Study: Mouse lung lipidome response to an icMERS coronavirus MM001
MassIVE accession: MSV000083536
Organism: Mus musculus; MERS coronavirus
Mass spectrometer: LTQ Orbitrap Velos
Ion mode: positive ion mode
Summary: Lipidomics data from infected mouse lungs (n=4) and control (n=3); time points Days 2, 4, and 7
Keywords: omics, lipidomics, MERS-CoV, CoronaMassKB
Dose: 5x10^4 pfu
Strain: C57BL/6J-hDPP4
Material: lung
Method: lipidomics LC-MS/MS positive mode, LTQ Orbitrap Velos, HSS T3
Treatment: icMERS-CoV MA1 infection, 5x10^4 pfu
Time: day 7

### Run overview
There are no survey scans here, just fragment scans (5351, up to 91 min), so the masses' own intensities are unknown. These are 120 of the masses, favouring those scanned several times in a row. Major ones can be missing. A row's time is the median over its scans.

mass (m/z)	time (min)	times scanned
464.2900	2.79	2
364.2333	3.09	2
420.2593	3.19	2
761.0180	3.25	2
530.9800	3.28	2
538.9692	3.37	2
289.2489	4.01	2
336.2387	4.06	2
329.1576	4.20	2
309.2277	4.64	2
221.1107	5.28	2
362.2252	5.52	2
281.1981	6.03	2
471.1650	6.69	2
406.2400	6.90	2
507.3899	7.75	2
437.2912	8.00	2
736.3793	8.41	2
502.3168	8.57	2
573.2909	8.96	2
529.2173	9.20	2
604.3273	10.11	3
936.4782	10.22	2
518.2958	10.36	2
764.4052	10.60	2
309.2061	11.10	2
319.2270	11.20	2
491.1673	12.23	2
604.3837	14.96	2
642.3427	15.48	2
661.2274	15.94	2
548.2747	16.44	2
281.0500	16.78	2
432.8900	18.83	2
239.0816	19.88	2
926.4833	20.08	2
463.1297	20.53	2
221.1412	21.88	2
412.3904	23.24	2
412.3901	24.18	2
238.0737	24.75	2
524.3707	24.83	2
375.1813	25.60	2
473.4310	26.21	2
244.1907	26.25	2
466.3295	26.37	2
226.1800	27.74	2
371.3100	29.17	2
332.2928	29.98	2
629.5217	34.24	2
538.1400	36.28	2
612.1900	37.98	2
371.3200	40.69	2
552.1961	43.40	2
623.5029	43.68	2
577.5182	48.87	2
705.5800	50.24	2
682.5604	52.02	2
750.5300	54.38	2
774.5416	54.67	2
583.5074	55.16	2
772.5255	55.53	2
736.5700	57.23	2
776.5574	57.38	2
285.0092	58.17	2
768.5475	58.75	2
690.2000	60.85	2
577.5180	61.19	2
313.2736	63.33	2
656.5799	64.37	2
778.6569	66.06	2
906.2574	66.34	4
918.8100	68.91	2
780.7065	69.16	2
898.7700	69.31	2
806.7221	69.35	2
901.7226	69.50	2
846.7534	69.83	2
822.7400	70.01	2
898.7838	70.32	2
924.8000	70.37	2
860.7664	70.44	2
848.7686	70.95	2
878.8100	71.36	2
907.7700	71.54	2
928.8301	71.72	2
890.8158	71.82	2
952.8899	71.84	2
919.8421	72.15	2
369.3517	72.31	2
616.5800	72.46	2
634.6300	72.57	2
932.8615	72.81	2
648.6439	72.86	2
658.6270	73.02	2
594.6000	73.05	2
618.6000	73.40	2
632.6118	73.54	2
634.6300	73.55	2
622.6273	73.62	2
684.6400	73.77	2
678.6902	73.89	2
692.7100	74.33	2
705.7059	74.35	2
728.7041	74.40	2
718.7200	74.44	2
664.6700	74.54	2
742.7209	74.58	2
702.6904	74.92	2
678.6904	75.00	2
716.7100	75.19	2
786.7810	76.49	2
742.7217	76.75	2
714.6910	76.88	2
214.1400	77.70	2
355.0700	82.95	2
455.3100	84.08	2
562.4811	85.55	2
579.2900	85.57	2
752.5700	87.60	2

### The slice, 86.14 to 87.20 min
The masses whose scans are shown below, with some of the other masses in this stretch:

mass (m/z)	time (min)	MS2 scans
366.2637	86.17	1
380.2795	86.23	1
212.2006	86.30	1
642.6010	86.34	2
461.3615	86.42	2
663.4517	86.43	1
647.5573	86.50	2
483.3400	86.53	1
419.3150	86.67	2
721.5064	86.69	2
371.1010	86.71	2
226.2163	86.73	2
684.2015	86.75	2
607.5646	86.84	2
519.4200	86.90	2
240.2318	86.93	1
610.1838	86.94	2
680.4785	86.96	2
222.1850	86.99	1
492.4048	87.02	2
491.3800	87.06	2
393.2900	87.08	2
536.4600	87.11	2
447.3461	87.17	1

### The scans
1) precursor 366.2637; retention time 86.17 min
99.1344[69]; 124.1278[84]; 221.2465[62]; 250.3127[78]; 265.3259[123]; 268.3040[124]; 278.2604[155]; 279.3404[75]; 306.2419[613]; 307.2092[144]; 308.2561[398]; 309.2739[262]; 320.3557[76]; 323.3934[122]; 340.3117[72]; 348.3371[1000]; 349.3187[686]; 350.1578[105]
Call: Ion formula probably C21H36NO4+.

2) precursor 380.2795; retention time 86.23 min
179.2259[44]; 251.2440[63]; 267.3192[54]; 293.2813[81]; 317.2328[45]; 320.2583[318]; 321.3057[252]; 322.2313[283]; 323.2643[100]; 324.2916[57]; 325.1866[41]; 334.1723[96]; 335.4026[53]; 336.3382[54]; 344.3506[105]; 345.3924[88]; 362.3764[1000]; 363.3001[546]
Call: Ion formula probably C22H38NO4+. Some main peaks are unassigned, so the spectrum may be mixed.

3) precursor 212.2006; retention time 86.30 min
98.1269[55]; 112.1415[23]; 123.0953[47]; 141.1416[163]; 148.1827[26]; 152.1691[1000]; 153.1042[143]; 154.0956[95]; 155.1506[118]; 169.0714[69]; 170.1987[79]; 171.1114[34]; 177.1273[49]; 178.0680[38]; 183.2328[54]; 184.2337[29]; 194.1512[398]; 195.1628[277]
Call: Ion formula probably C13H26NO+. Some main peaks are unassigned, so the spectrum may be mixed.

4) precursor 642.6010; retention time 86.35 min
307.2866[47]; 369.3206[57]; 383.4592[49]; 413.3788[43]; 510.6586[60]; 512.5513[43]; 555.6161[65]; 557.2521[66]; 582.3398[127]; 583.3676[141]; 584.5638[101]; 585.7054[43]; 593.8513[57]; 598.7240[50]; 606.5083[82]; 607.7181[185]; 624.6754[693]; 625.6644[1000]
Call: Ion formula probably C39H80NO5+.

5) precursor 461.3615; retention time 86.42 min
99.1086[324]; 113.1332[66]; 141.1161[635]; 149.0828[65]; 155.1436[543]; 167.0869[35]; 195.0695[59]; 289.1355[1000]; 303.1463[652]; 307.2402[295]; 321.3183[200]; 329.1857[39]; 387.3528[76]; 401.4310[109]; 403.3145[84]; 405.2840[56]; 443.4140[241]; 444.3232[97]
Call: Small ions: 155.1436 C10H19O+, 113.1332 C8H17+.

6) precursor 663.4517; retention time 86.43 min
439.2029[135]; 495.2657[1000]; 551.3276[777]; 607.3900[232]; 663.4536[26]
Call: [M+H]+ of C42H63O4P, probably Tris(2,4-di-tert-butylphenyl)phosphate, CC(C)(C)c1ccc(OP(=O)(Oc2ccc(C(C)(C)C)cc2C(C)(C)C)Oc2ccc(C(C)(C)C)cc2C(C)(C)C)c(C(C)(C)C)c1.
Possible structures for C42H63O4P [M+H]+ (probability): 0.80 Tris(2,4-di-tert-butylphenyl)phosphate, CC(C)(C)c1ccc(OP(=O)(Oc2ccc(C(C)(C)C)cc2C(C)(C)C)Oc2ccc(C(C)(C)C)cc2C(C)(C)C)c(C(C)(C)C)c1; 0.04 tris(3,5-ditert-butylphenyl) phosphate, CC(C)(C)c1cc(OP(=O)(Oc2cc(C(C)(C)C)cc(C(C)(C)C)c2)Oc2cc(C(C)(C)C)cc(C(C)(C)C)c2)cc(C(C)(C)C)c1; 0.16 something else
Fragment ions: 663.4536 C42H64O4P+ (precursor); 607.3900 C38H56O4P+; 551.3276 C34H48O4P+; 495.2657 C30H40O4P+; 439.2029 C26H32O4P+

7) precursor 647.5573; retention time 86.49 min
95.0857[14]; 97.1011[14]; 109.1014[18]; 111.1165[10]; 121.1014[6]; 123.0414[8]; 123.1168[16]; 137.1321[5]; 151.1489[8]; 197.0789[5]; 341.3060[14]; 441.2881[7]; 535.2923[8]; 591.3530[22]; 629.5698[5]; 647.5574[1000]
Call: The ion is C39H76NaO5+.
Fragment ions: 647.5574 C39H76NaO5+ (precursor); 341.3060 C21H41O3+; 197.0789 C8H14NaO4+; 151.1489 C11H19+; 137.1321 C10H17+; 123.1168 C9H15+; 123.0414 C5H8NaO2+; 121.1014 C9H13+; 111.1165 C8H15+; 109.1014 C8H13+; 97.1011 C7H13+; 95.0857 C7H11+

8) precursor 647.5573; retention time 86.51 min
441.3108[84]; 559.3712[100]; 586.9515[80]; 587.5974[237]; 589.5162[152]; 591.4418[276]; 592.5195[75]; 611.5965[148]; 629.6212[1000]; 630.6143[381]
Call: The ion is C39H76NaO5+. This scan alone may not settle the call.

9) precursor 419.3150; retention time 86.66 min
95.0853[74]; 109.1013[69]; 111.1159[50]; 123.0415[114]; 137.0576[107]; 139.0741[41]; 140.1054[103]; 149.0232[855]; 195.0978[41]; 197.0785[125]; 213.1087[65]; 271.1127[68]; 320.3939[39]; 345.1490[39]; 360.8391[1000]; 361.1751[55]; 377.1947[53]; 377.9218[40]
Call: Likely formula C26H42O4 ([M+H]+, ion C26H43O4+).

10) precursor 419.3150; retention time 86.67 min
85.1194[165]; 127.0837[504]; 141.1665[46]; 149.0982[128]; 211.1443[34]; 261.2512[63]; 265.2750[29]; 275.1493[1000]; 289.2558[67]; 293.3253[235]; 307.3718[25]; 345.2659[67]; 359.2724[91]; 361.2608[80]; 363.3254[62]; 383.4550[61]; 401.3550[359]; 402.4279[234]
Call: Ion formula probably C26H43O4+. Some main peaks are unassigned, so the spectrum may be mixed.

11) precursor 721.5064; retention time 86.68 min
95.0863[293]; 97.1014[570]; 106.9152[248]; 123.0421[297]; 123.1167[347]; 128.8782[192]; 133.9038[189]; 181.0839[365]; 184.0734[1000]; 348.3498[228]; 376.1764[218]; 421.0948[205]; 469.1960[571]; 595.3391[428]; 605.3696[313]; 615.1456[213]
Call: Small ions: 123.1167 C9H15+, 97.1014 C7H13+, 95.0863 C7H11+.

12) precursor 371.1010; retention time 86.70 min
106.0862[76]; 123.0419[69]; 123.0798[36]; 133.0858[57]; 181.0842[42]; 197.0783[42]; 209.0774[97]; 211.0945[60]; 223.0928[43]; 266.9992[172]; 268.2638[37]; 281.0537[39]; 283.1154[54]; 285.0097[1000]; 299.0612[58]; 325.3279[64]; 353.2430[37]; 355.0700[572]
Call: Reads as siloxane background ion.

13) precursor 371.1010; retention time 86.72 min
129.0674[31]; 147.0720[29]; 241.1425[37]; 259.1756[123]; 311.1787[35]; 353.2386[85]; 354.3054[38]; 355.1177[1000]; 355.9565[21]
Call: Reads as siloxane background ion. This scan alone may not settle the call.

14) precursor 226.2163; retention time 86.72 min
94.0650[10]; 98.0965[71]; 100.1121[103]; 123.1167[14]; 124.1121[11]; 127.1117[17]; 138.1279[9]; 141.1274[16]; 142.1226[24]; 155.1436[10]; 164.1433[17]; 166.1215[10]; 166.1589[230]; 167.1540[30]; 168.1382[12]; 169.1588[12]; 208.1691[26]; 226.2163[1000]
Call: Likely formula C14H27NO ([M+H]+, ion C14H28NO+).
Fragment ions: 226.2163 C14H28NO+ (precursor); 169.1588 C11H21O+; 168.1382 C10H18NO+; 166.1589 C11H20N+; 164.1433 C11H18N+; 155.1436 C10H19O+; 142.1226 C8H16NO+; 141.1274 C9H17O+; 138.1279 C9H16N+; 127.1117 C8H15O+; 124.1121 C8H14N+; 123.1167 C9H15+; 100.1121 C6H14N+; 98.0965 C6H12N+; 94.0650 C6H8N+

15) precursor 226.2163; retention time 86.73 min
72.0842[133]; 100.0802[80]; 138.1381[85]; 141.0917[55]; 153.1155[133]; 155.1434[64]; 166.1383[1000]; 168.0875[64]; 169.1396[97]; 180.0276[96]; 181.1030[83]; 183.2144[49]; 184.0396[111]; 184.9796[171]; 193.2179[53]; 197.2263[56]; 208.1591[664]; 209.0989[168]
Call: The ion is C14H28NO+. This scan alone may not settle the call. Some main peaks are unassigned, so the spectrum may be mixed.

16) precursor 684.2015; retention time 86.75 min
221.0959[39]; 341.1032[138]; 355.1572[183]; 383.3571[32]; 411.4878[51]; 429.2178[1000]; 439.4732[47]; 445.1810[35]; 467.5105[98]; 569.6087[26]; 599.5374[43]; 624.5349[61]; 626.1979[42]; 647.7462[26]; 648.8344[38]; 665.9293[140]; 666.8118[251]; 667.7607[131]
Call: Reads as siloxane background ion. This scan alone may not settle the call.

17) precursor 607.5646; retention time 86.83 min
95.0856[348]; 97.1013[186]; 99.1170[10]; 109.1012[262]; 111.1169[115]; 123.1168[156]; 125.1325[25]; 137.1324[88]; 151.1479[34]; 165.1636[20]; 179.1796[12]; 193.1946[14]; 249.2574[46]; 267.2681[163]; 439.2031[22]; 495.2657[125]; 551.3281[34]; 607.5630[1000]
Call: The ion is C39H75O4+.
Fragment ions: 607.5630 C39H75O4+ (precursor); 267.2681 C18H35O+; 249.2574 C18H33+; 165.1636 C12H21+; 151.1479 C11H19+; 137.1324 C10H17+; 125.1325 C9H17+; 123.1168 C9H15+; 111.1169 C8H15+; 109.1012 C8H13+; 97.1013 C7H13+; 95.0856 C7H11+

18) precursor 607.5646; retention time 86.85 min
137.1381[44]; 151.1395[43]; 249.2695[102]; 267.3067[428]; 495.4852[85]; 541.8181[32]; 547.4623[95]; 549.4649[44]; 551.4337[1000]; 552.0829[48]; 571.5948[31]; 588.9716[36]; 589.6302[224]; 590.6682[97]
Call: The ion is C39H75O4+. This scan alone may not settle the call.

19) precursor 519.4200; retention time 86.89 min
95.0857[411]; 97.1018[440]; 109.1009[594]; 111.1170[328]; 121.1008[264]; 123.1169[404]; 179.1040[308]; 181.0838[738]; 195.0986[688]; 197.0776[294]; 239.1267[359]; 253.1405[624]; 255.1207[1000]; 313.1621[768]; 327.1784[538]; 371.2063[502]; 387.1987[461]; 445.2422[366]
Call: Small ions: 123.1169 C9H15+, 121.1008 C9H13+, 111.1170 C8H15+, 109.1009 C8H13+, 97.1018 C7H13+, 95.0857 C7H11+.

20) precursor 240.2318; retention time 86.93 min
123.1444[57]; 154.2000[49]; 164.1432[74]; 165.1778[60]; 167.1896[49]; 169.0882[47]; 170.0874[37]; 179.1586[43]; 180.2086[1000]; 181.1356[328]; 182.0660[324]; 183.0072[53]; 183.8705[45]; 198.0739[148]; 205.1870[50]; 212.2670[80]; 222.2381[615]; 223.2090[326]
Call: Ion formula probably C15H30NO+. Some main peaks are unassigned, so the spectrum may be mixed.

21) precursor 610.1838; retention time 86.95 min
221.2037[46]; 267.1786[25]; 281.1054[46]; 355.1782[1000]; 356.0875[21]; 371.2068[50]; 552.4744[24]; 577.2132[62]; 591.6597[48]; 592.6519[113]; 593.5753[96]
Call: Reads as siloxane background ion. This scan alone may not settle the call.

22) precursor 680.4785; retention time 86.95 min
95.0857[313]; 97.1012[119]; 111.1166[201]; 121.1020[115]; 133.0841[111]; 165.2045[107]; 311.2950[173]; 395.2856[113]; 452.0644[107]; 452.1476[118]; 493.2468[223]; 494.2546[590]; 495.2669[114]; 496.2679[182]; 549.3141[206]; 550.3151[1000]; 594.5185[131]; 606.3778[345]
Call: Small ions: 121.1020 C9H13+, 111.1166 C8H15+, 97.1012 C7H13+, 95.0857 C7H11+.

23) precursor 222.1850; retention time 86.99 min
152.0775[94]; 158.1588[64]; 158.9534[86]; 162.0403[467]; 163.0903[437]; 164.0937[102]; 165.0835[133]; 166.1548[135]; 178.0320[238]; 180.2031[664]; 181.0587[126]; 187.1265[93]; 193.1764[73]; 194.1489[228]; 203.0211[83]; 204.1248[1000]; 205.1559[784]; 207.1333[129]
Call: Ion formula probably C14H24NO+. Some main peaks are unassigned, so the spectrum may be mixed.

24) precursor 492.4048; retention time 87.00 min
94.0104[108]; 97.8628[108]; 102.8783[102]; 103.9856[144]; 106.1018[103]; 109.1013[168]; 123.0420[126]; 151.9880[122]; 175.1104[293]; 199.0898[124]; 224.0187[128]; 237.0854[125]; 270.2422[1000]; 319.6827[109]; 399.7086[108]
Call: Ion formula probably C30H54NO4+.

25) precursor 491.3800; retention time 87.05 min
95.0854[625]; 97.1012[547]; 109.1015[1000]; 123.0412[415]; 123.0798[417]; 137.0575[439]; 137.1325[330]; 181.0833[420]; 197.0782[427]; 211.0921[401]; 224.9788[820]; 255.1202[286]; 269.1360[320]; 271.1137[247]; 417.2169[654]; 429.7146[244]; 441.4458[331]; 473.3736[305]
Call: Small ions: 137.1325 C10H17+, 109.1015 C8H13+, 97.1012 C7H13+, 95.0854 C7H11+.

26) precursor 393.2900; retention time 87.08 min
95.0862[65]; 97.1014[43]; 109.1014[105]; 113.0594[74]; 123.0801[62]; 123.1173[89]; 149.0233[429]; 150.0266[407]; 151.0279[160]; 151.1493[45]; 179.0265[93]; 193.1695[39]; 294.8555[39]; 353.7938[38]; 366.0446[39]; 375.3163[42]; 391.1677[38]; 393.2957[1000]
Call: Small ions: 123.1173 C9H15+, 109.1014 C8H13+, 97.1014 C7H13+, 95.0862 C7H11+.

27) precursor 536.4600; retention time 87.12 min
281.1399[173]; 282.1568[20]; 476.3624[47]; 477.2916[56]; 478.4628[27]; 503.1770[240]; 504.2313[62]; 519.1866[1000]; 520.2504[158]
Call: Reads as siloxane background ion. This scan alone may not settle the call.

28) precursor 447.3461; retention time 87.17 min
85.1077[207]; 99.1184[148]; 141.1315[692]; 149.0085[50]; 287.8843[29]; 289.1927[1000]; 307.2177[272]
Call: Ion formula probably C28H47O4+. Some main peaks are unassigned, so the spectrum may be mixed.

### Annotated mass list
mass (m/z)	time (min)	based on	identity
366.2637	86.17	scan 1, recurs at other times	tentatively C21H36NO4+ (perhaps background, or a peak's tail)
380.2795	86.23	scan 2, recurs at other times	tentatively C22H38NO4+ (the spectrum may be mixed) (perhaps background, or a peak's tail)
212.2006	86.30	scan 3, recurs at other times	tentatively C13H26NO+ (the spectrum may be mixed) (perhaps background, or a peak's tail)
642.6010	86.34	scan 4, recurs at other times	tentatively C39H80NO5+ (perhaps background, or a peak's tail)
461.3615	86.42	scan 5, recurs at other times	unknown (perhaps background, or a peak's tail)
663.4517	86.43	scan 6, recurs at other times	likely Tris(2,4-di-tert-butylphenyl)phosphate, C42H63O4P [M+H]+, usually a lab contaminant (perhaps background, or a peak's tail)
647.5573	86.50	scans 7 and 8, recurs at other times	C39H76NaO5+ (perhaps background, or a peak's tail)
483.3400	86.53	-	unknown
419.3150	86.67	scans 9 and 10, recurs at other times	probably C26H42O4 [M+H]+ (perhaps background, or a peak's tail)
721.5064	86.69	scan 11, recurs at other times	unknown (perhaps background, or a peak's tail)
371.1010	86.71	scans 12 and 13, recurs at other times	probably a siloxane background ion (perhaps background, or a peak's tail)
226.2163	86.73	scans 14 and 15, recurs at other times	probably C14H27NO [M+H]+ (perhaps background, or a peak's tail)
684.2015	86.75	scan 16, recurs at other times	probably a siloxane background ion (perhaps background, or a peak's tail)
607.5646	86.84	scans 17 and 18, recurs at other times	C39H75O4+ (perhaps background, or a peak's tail)
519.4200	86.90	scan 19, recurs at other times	unknown (perhaps background, or a peak's tail)
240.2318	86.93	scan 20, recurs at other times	tentatively C15H30NO+ (the spectrum may be mixed) (perhaps background, or a peak's tail)
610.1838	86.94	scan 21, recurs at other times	probably a siloxane background ion (perhaps background, or a peak's tail)
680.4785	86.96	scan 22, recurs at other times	unknown (perhaps background, or a peak's tail)
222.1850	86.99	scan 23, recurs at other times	tentatively C14H24NO+ (the spectrum may be mixed) (perhaps background, or a peak's tail)
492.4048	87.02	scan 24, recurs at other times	tentatively C30H54NO4+ (perhaps background, or a peak's tail)
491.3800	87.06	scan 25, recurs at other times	unknown (perhaps background, or a peak's tail)
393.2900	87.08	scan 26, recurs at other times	unknown (perhaps background, or a peak's tail)
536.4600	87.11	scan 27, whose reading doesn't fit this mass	unknown
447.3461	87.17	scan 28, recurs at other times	tentatively C28H47O4+ (the spectrum may be mixed) (perhaps background, or a peak's tail)